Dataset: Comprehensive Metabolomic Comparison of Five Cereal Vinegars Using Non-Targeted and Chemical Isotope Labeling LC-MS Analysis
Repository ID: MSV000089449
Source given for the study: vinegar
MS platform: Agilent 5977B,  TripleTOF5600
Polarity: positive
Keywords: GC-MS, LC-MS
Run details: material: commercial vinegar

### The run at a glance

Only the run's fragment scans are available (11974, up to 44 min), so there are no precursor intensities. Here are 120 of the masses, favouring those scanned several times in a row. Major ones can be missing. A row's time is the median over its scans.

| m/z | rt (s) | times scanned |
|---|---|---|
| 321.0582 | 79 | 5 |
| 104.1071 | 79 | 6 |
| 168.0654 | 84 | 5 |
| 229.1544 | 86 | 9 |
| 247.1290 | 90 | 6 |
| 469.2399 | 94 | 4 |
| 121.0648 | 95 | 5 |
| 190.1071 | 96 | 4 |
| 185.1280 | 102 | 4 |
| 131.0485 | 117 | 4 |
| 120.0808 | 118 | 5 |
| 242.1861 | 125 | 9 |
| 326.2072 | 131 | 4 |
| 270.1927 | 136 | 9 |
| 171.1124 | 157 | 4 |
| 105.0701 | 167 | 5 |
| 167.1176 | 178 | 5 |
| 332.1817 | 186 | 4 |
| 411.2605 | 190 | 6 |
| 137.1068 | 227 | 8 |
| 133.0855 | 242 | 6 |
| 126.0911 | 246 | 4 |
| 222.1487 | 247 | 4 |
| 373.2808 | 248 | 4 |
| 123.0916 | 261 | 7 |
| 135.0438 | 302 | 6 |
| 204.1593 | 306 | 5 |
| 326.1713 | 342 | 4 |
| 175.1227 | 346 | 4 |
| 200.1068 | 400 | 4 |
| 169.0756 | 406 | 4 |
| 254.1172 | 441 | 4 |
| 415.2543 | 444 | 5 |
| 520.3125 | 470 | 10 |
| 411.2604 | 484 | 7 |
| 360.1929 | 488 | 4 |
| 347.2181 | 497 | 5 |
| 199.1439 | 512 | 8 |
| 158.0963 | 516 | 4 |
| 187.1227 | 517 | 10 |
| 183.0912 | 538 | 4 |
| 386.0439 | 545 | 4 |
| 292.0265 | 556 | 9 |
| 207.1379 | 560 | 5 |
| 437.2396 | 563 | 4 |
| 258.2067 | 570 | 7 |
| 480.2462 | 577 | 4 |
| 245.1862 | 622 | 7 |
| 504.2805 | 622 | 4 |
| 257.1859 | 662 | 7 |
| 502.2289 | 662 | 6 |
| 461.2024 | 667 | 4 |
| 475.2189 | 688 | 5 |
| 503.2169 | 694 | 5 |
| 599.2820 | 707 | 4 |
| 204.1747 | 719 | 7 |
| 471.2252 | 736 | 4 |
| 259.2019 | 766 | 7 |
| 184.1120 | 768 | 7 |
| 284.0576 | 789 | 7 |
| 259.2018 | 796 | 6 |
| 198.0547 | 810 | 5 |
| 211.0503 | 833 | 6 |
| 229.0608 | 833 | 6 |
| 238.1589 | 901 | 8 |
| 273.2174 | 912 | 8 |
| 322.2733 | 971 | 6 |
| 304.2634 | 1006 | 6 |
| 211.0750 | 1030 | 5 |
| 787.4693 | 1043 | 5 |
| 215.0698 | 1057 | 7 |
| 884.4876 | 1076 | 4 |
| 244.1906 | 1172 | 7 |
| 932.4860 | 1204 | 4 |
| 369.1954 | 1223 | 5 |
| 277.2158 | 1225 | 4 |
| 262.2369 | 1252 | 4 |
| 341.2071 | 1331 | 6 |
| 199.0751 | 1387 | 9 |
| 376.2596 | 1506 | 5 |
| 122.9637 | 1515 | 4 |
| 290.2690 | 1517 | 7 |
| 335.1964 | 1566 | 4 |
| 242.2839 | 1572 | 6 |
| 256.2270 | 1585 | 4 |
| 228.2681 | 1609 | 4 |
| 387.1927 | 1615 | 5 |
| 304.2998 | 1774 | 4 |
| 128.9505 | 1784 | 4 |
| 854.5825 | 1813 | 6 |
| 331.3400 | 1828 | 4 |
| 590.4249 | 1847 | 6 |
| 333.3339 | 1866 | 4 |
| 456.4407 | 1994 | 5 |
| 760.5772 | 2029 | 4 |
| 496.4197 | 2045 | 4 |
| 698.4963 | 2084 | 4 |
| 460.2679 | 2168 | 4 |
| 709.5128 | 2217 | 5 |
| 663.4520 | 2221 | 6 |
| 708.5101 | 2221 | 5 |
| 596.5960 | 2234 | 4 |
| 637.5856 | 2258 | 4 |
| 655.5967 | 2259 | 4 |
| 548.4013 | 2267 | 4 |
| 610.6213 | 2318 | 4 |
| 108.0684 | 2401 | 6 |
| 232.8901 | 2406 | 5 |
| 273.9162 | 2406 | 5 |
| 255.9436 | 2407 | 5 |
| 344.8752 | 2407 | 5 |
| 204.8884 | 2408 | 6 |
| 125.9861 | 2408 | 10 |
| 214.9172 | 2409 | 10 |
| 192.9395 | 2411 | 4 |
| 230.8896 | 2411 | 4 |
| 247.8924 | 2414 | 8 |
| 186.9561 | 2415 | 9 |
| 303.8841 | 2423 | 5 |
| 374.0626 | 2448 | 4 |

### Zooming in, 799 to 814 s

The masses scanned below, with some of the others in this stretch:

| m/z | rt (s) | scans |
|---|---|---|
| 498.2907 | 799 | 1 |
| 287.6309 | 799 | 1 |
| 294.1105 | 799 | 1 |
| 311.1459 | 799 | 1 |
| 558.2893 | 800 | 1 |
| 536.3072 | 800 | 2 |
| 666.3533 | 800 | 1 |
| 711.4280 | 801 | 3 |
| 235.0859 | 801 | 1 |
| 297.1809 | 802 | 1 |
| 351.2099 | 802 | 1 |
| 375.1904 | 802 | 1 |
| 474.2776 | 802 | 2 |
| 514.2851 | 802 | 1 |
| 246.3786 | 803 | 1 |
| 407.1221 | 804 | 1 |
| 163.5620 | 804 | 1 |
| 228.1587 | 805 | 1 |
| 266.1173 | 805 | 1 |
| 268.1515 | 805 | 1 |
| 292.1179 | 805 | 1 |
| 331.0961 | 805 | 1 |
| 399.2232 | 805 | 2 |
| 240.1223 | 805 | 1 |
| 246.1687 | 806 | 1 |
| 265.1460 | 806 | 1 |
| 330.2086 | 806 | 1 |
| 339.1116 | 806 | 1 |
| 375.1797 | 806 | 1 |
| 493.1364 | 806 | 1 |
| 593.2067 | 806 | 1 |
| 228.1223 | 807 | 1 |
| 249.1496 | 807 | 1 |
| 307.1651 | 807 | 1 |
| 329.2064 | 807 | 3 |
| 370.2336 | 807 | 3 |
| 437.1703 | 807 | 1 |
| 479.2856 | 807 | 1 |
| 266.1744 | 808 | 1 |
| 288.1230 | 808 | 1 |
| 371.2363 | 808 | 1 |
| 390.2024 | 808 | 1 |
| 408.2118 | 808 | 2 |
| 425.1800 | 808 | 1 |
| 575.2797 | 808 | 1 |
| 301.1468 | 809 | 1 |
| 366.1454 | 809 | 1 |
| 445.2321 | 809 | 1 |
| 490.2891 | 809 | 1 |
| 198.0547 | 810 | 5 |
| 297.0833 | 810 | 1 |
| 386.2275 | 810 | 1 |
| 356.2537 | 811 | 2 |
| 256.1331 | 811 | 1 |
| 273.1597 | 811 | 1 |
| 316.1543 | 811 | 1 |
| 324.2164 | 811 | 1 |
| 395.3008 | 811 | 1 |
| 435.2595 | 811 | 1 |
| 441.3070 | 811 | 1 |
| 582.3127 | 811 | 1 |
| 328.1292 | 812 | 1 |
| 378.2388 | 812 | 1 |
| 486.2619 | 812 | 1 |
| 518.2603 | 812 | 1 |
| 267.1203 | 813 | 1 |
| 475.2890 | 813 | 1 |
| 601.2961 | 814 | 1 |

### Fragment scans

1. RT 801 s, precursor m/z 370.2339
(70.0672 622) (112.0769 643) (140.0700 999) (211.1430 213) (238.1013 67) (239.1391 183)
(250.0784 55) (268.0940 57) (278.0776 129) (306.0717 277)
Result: Likely formula C18H31N3O5 ([M+H]+, ion C18H32N3O5+).
Assigned peaks:
m/z 112.0769 C6H10NO+
m/z 140.0700 C7H10NO2+
m/z 211.1430 C11H19N2O2+
m/z 239.1391 C12H19N2O3+
Structure candidates for C18H31N3O5 [M+H]+, most likely first:
0.09 CCC(C)C(NC(=O)C(NC(=O)C1CCCN1C(C)=O)C(C)C)C(=O)O (in silico)
0.05 CC(=O)N1CCCC1C(=O)NC(C(=O)NC(CC(C)C)C(=O)O)C(C)C (in silico)
0.86 none of these

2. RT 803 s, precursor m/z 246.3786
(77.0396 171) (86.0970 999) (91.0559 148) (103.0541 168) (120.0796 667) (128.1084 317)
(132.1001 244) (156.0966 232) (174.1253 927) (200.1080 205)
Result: Unassigned.

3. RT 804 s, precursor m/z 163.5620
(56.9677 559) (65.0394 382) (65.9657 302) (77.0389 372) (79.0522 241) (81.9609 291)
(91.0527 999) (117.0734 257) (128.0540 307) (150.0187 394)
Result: No confident match or formula.

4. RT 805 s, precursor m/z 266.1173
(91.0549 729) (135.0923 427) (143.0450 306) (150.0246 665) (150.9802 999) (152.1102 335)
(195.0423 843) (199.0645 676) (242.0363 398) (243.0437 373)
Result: Ion formula probably C17H16NO2+. Some main peaks are unassigned, so the spectrum may be mixed.

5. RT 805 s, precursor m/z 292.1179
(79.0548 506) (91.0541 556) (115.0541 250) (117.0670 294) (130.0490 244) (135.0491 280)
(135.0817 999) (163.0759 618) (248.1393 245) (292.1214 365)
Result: Likely formula C15H17NO5 ([M+H]+, ion C15H18NO5+).
Assigned peaks:
m/z 79.0548 C6H7+
m/z 91.0541 C7H7+
m/z 115.0541 C9H7+
m/z 130.0490 C5H8NO3+
m/z 135.0817 C9H11O+
m/z 163.0759 C10H11O2+
m/z 292.1214 C15H18NO5+ precursor

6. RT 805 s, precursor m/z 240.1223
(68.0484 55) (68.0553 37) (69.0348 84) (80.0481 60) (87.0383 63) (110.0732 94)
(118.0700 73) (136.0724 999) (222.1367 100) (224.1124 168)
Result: Candidate ion formulas, none certain: C12H18NO4+, score 0.31.

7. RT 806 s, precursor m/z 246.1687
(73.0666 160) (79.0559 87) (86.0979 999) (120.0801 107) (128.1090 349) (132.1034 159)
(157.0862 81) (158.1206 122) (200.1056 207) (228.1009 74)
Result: No confident match or formula.

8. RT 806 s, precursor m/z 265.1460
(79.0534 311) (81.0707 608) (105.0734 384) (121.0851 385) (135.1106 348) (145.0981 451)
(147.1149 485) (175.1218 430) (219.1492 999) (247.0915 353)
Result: Fragments with one fitting formula: 121.0851 C5H13O3+, 81.0707 C6H9+.

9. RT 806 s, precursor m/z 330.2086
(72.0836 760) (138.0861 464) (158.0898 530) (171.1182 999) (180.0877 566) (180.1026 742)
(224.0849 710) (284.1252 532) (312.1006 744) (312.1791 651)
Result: Ion formula probably C16H29N2O5+. The selected precursor is its M+1 isotope peak.

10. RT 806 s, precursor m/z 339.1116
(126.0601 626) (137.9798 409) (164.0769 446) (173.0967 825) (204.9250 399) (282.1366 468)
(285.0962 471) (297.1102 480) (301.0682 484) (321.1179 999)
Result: Unknown.

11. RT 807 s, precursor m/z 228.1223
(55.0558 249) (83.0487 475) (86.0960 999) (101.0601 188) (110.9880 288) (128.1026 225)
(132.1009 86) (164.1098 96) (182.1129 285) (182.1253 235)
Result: Ion formula C11H18NO4+; adduct and structure open.
Assigned peaks:
m/z 83.0487 C5H7O+
m/z 86.0960 C5H12N+
m/z 101.0601 C5H9O2+

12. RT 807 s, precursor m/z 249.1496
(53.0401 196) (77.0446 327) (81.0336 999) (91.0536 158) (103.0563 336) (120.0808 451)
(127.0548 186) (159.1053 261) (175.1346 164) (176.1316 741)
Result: No confident match or formula.

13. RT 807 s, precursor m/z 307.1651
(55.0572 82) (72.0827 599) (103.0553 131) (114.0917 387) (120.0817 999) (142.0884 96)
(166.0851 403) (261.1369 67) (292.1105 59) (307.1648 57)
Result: Fragments with one fitting formula: 120.0817 C8H10N+, 103.0553 C8H7+.

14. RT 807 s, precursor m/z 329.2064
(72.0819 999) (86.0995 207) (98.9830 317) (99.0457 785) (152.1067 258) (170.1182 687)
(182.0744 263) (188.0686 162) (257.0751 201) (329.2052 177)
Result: Likely formula C16H28N2O5 ([M+H]+, ion C16H29N2O5+).

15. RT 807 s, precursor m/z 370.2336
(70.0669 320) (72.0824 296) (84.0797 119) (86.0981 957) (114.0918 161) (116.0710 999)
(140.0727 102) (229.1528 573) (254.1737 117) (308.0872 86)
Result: Ion formula C18H32N3O5+; adduct and structure open. This scan alone may not settle the call.

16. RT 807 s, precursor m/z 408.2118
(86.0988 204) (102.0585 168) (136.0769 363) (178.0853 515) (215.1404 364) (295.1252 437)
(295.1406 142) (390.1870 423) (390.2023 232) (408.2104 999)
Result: Ion formula probably C20H30N3O6+.
Assigned peaks:
m/z 136.0769 C8H10NO+
m/z 178.0853 C10H12NO2+
m/z 215.1404 C10H19N2O3+
m/z 295.1406 C15H21NO5+•
m/z 390.2023 C20H28N3O5+ loss of H2O
m/z 408.2104 C20H30N3O6+ precursor
Structure candidates for C20H29N3O6 [M+H]+, most likely first:
0.07 COC(=O)C(C)NC(=O)C(NC(=O)C(Cc1ccc(O)cc1)NC(C)=O)C(C)C
0.03 Leu-Glu-Phe, CC(C)CC(N)C(=O)NC(CCC(=O)O)C(=O)NC(Cc1ccccc1)C(=O)O
0.90 none of these

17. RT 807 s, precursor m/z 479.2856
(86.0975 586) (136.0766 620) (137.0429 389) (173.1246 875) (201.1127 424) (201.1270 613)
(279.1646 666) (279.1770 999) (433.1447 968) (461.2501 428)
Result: Fragments with one fitting formula: 136.0766 C8H10NO+, 86.0975 C5H12N+.

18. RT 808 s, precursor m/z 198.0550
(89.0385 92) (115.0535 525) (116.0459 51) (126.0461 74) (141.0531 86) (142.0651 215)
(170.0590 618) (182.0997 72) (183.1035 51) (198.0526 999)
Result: Fragments with one fitting formula: 142.0651 C10H8N+, 89.0385 C7H5+.

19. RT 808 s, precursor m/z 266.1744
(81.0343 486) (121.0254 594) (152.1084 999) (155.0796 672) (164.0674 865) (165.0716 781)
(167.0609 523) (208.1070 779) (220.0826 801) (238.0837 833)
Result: Likely formula C15H23NO3 ([M+H]+, ion C15H24NO3+).

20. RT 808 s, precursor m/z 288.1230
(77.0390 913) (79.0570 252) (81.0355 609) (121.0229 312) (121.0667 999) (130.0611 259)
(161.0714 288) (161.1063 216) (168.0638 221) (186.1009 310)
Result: Likely formula C16H17NO4 ([M+H]+, ion C16H18NO4+). Some main peaks are unassigned, so the spectrum may be mixed.

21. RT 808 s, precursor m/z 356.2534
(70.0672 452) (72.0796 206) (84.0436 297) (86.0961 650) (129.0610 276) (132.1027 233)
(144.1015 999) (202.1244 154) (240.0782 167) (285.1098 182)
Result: Fragments with one fitting formula: 132.1027 C6H14NO2+, 86.0961 C5H12N+.

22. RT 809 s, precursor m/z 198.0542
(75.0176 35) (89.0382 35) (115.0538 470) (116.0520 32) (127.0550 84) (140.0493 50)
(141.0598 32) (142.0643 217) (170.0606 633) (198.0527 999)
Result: Candidate ion formulas, none certain: C12H8NO2+, score 0.85. Top candidate: [M+H]+ of C12H7NO2. Assuming C12H8NO2+: assigned ions: 170.0606 C11H8NO+, 142.0643 C10H8N+, 140.0493 C10H6N+, 127.0550 C10H7+, 115.0538 C9H7+, 89.0382 C7H5+. Neutral losses: CO to 170.0606.

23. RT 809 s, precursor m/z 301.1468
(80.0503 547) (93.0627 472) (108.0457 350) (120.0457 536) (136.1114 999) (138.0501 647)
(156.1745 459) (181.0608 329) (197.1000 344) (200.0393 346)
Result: Fragments with one fitting formula: 80.0503 C5H6N+.

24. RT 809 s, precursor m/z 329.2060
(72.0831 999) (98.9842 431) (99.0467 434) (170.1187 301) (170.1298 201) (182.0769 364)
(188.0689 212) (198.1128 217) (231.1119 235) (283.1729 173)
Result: Ion formula C16H29N2O5+; adduct and structure open. This scan alone may not settle the call.

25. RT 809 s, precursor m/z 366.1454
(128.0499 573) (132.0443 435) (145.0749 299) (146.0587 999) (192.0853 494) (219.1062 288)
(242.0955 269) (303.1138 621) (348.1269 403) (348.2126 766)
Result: Fragments with one fitting formula: 128.0499 C9H6N+.

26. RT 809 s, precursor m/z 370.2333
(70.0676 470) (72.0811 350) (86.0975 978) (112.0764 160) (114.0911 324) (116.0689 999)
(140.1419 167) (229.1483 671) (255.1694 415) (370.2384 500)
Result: Fragments with one fitting formula: 112.0764 C6H10NO+, 86.0975 C5H12N+, 72.0811 C4H10N+.

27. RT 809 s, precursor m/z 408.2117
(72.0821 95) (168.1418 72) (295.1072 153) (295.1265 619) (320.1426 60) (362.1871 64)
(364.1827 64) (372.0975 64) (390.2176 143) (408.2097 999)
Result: Unknown.

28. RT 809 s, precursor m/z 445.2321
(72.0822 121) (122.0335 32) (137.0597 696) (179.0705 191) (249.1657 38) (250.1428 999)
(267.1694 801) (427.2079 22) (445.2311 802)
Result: [M+H]+ of C24H32N2O6; best candidate, uncertain: JBIR-94, COc1cc(CCC(=O)NCCCCNC(=O)CCc2ccc(O)c(OC)c2)ccc1O.
Assigned peaks:
m/z 137.0597 C8H9O2+
m/z 179.0705 C10H11O3+
m/z 250.1428 C14H20NO3+
m/z 267.1694 C14H23N2O3+
m/z 445.2311 C24H33N2O6+ precursor
Structure candidates for C24H32N2O6 [M+H]+, most likely first:
0.69 JBIR-94, COc1cc(CCC(=O)NCCCCNC(=O)CCc2ccc(O)c(OC)c2)ccc1O
0.31 none of these

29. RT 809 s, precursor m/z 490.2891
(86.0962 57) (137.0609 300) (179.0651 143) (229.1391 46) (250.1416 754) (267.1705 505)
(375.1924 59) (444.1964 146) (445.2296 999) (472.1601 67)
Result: Ion formula probably C26H40N3O6+.
Assigned peaks:
m/z 86.0962 C5H12N+
m/z 137.0609 C8H9O2+
m/z 267.1705 C14H23N2O3+
m/z 375.1924 C20H27N2O5+

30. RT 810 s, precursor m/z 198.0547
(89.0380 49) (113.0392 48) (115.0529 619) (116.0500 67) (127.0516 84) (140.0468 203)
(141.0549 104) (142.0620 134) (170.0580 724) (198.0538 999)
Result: Ion formula probably C12H8NO2+. The call may need more than this one scan.

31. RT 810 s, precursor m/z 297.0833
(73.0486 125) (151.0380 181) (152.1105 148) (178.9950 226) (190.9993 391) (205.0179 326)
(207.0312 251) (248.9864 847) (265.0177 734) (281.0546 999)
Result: Likely siloxane background ion.

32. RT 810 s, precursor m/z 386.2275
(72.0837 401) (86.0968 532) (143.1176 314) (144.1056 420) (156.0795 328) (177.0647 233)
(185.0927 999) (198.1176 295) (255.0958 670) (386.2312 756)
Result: Fragments with one fitting formula: 86.0968 C5H12N+.

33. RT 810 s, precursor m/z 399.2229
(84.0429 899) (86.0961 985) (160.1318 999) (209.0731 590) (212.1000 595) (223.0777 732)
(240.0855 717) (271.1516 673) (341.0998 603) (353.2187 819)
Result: Likely formula C18H30N4O6 ([M+H]+, ion C18H31N4O6+). This scan alone may not settle the call.
Assigned peaks:
m/z 86.0961 C5H12N+
m/z 271.1516 C12H21N3O4+•
m/z 353.2187 C17H29N4O4+ loss of CH2O2

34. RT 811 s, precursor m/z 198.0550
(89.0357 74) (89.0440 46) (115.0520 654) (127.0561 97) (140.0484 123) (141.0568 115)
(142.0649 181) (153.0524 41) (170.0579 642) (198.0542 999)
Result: Ion formula probably C12H8NO2+. The call may need more than this one scan.

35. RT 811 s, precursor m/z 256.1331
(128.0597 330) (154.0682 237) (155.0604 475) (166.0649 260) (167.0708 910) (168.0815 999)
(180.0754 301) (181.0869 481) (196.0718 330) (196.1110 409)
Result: Likely formula C16H17NO2 ([M+H]+, ion C16H18NO2+). Some main peaks are unassigned, so the spectrum may be mixed.

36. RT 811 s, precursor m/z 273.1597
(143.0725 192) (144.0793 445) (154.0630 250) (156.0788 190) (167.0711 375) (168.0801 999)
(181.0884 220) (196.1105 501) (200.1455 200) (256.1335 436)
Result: Elutes with scan 35, and together they fit one molecule, C16H17NO2, as [M+H]+ there and [M+NH4]+ here. The ion is then C16H21N2O2+.

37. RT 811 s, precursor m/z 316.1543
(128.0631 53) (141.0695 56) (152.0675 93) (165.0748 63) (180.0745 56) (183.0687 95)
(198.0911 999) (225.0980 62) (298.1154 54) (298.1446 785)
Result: Likely formula C18H21NO4 ([M+H]+, ion C18H22NO4+).
Assigned peaks:
m/z 141.0695 C11H9+
m/z 198.0911 C13H12NO+
m/z 298.1446 C18H20NO3+ loss of H2O

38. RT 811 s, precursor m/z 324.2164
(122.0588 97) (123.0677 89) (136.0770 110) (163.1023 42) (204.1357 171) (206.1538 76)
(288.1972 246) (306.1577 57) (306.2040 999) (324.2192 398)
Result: Neutral losses: 2 H2O to 288.1972. Fragments with one fitting formula: 136.0770 C8H10NO+.

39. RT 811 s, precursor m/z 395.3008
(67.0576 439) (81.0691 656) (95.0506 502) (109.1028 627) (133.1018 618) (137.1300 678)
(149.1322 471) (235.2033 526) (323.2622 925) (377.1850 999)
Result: Fragments with one fitting formula: 149.1322 C11H17+, 133.1018 C10H13+.

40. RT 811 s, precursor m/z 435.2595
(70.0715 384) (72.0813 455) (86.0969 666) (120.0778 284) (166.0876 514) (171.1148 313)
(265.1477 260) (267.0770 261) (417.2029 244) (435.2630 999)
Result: Ion formula probably C22H35N4O5+.
Assigned peaks:
m/z 72.0813 C4H10N+
m/z 86.0969 C5H12N+
m/z 120.0778 C3H10N3O2+
m/z 166.0876 C9H12NO2+
m/z 435.2630 C22H35N4O5+ precursor

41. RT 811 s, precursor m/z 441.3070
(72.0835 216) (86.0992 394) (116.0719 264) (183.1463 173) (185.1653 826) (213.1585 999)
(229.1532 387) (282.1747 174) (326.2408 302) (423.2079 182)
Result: Ion formula probably C22H41N4O5+. The call may need more than this one scan.

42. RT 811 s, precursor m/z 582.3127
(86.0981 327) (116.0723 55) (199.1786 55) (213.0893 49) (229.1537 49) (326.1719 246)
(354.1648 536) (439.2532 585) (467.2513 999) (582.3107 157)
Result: Likely formula C27H43N5O9 ([M+H]+, ion C27H44N5O9+).
Assigned peaks:
m/z 326.1719 C15H24N3O5+
m/z 467.2513 C22H35N4O7+
m/z 582.3107 C27H44N5O9+ precursor

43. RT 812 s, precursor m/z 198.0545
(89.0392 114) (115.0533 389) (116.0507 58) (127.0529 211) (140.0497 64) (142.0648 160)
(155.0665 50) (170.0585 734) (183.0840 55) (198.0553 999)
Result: Ion formula probably C12H8NO2+. The call may need more than this one scan.

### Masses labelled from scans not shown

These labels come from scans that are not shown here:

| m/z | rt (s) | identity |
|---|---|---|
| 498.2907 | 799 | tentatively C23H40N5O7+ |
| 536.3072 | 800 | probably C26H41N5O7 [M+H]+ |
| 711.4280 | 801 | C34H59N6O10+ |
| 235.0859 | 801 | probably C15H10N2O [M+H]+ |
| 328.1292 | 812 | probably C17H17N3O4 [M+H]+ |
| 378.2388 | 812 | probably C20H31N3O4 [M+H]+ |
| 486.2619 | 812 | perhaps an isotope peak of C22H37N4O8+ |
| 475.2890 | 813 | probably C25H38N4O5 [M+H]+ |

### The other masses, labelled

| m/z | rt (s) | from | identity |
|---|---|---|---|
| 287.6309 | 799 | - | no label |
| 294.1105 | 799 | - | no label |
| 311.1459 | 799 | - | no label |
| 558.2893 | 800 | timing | probably [M+Na]+ of the molecule that gives 536.3072 (C26H41N5O7) |
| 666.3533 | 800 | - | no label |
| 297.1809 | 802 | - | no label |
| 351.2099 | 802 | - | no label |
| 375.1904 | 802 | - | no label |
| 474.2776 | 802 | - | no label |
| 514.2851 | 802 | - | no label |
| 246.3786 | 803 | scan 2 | no label |
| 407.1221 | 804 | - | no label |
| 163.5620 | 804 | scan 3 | no label |
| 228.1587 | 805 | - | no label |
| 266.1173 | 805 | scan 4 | tentatively C17H16NO2+ (the spectrum may be mixed) |
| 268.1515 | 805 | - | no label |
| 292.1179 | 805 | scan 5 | probably C15H17NO5 [M+H]+ |
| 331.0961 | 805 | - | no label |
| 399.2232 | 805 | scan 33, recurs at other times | probably C18H30N4O6 [M+H]+ (perhaps background, or a peak's tail) |
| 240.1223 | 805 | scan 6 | no label |
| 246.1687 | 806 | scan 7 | no label |
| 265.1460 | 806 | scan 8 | no label |
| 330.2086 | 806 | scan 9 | perhaps an isotope peak of C16H29N2O5+ |
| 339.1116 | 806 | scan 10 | no label |
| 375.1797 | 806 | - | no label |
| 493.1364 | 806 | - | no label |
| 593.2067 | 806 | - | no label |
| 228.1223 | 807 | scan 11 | C11H18NO4+ |
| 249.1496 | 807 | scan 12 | no label |
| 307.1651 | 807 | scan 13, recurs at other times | no label (perhaps background, or a peak's tail) |
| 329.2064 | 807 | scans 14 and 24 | probably C16H28N2O5 [M+H]+ |
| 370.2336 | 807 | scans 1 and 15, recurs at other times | probably C18H31N3O5 [M+H]+ (perhaps background, or a peak's tail) |
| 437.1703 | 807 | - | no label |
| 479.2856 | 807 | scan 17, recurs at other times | no label (perhaps background, or a peak's tail) |
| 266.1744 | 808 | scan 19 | probably C15H23NO3 [M+H]+ |
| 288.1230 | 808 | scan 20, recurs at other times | probably C16H17NO4 [M+H]+ (the spectrum may be mixed) (perhaps background, or a peak's tail) |
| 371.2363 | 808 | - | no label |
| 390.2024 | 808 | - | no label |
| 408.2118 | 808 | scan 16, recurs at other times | tentatively C20H30N3O6+ (perhaps background, or a peak's tail) |
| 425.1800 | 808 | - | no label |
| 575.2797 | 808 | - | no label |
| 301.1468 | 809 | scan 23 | no label |
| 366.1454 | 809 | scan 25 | no label |
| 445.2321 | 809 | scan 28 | tentatively JBIR-94, C24H32N2O6 [M+H]+ |
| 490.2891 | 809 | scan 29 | tentatively C26H40N3O6+ |
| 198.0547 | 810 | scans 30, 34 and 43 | tentatively C12H8NO2+ |
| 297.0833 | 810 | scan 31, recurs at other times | probably a siloxane background ion (perhaps background, or a peak's tail) |
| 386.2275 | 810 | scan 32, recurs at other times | no label (perhaps background, or a peak's tail) |
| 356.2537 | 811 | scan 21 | no label |
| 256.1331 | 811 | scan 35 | probably C16H17NO2 [M+H]+ (the spectrum may be mixed) |
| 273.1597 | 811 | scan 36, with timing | probably [M+NH4]+ of the molecule that gives 256.1331 (C16H17NO2) |
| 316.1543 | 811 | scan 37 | probably C18H21NO4 [M+H]+ |
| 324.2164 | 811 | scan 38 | no label |
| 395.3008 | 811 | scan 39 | no label |
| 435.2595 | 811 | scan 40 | tentatively C22H35N4O5+ |
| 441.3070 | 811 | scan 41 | tentatively C22H41N4O5+ |
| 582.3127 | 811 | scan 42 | probably C27H43N5O9 [M+H]+ |
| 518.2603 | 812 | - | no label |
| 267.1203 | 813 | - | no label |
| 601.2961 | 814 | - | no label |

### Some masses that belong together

- At 800 s, 2 masses probably come from one molecule, C26H41N5O7: 536.3072 [M+H]+ and 558.2893 [M+Na]+.
- At 811 s, 2 masses probably come from one molecule, C16H17NO2: 256.1331 [M+H]+ and 273.1597 [M+NH4]+.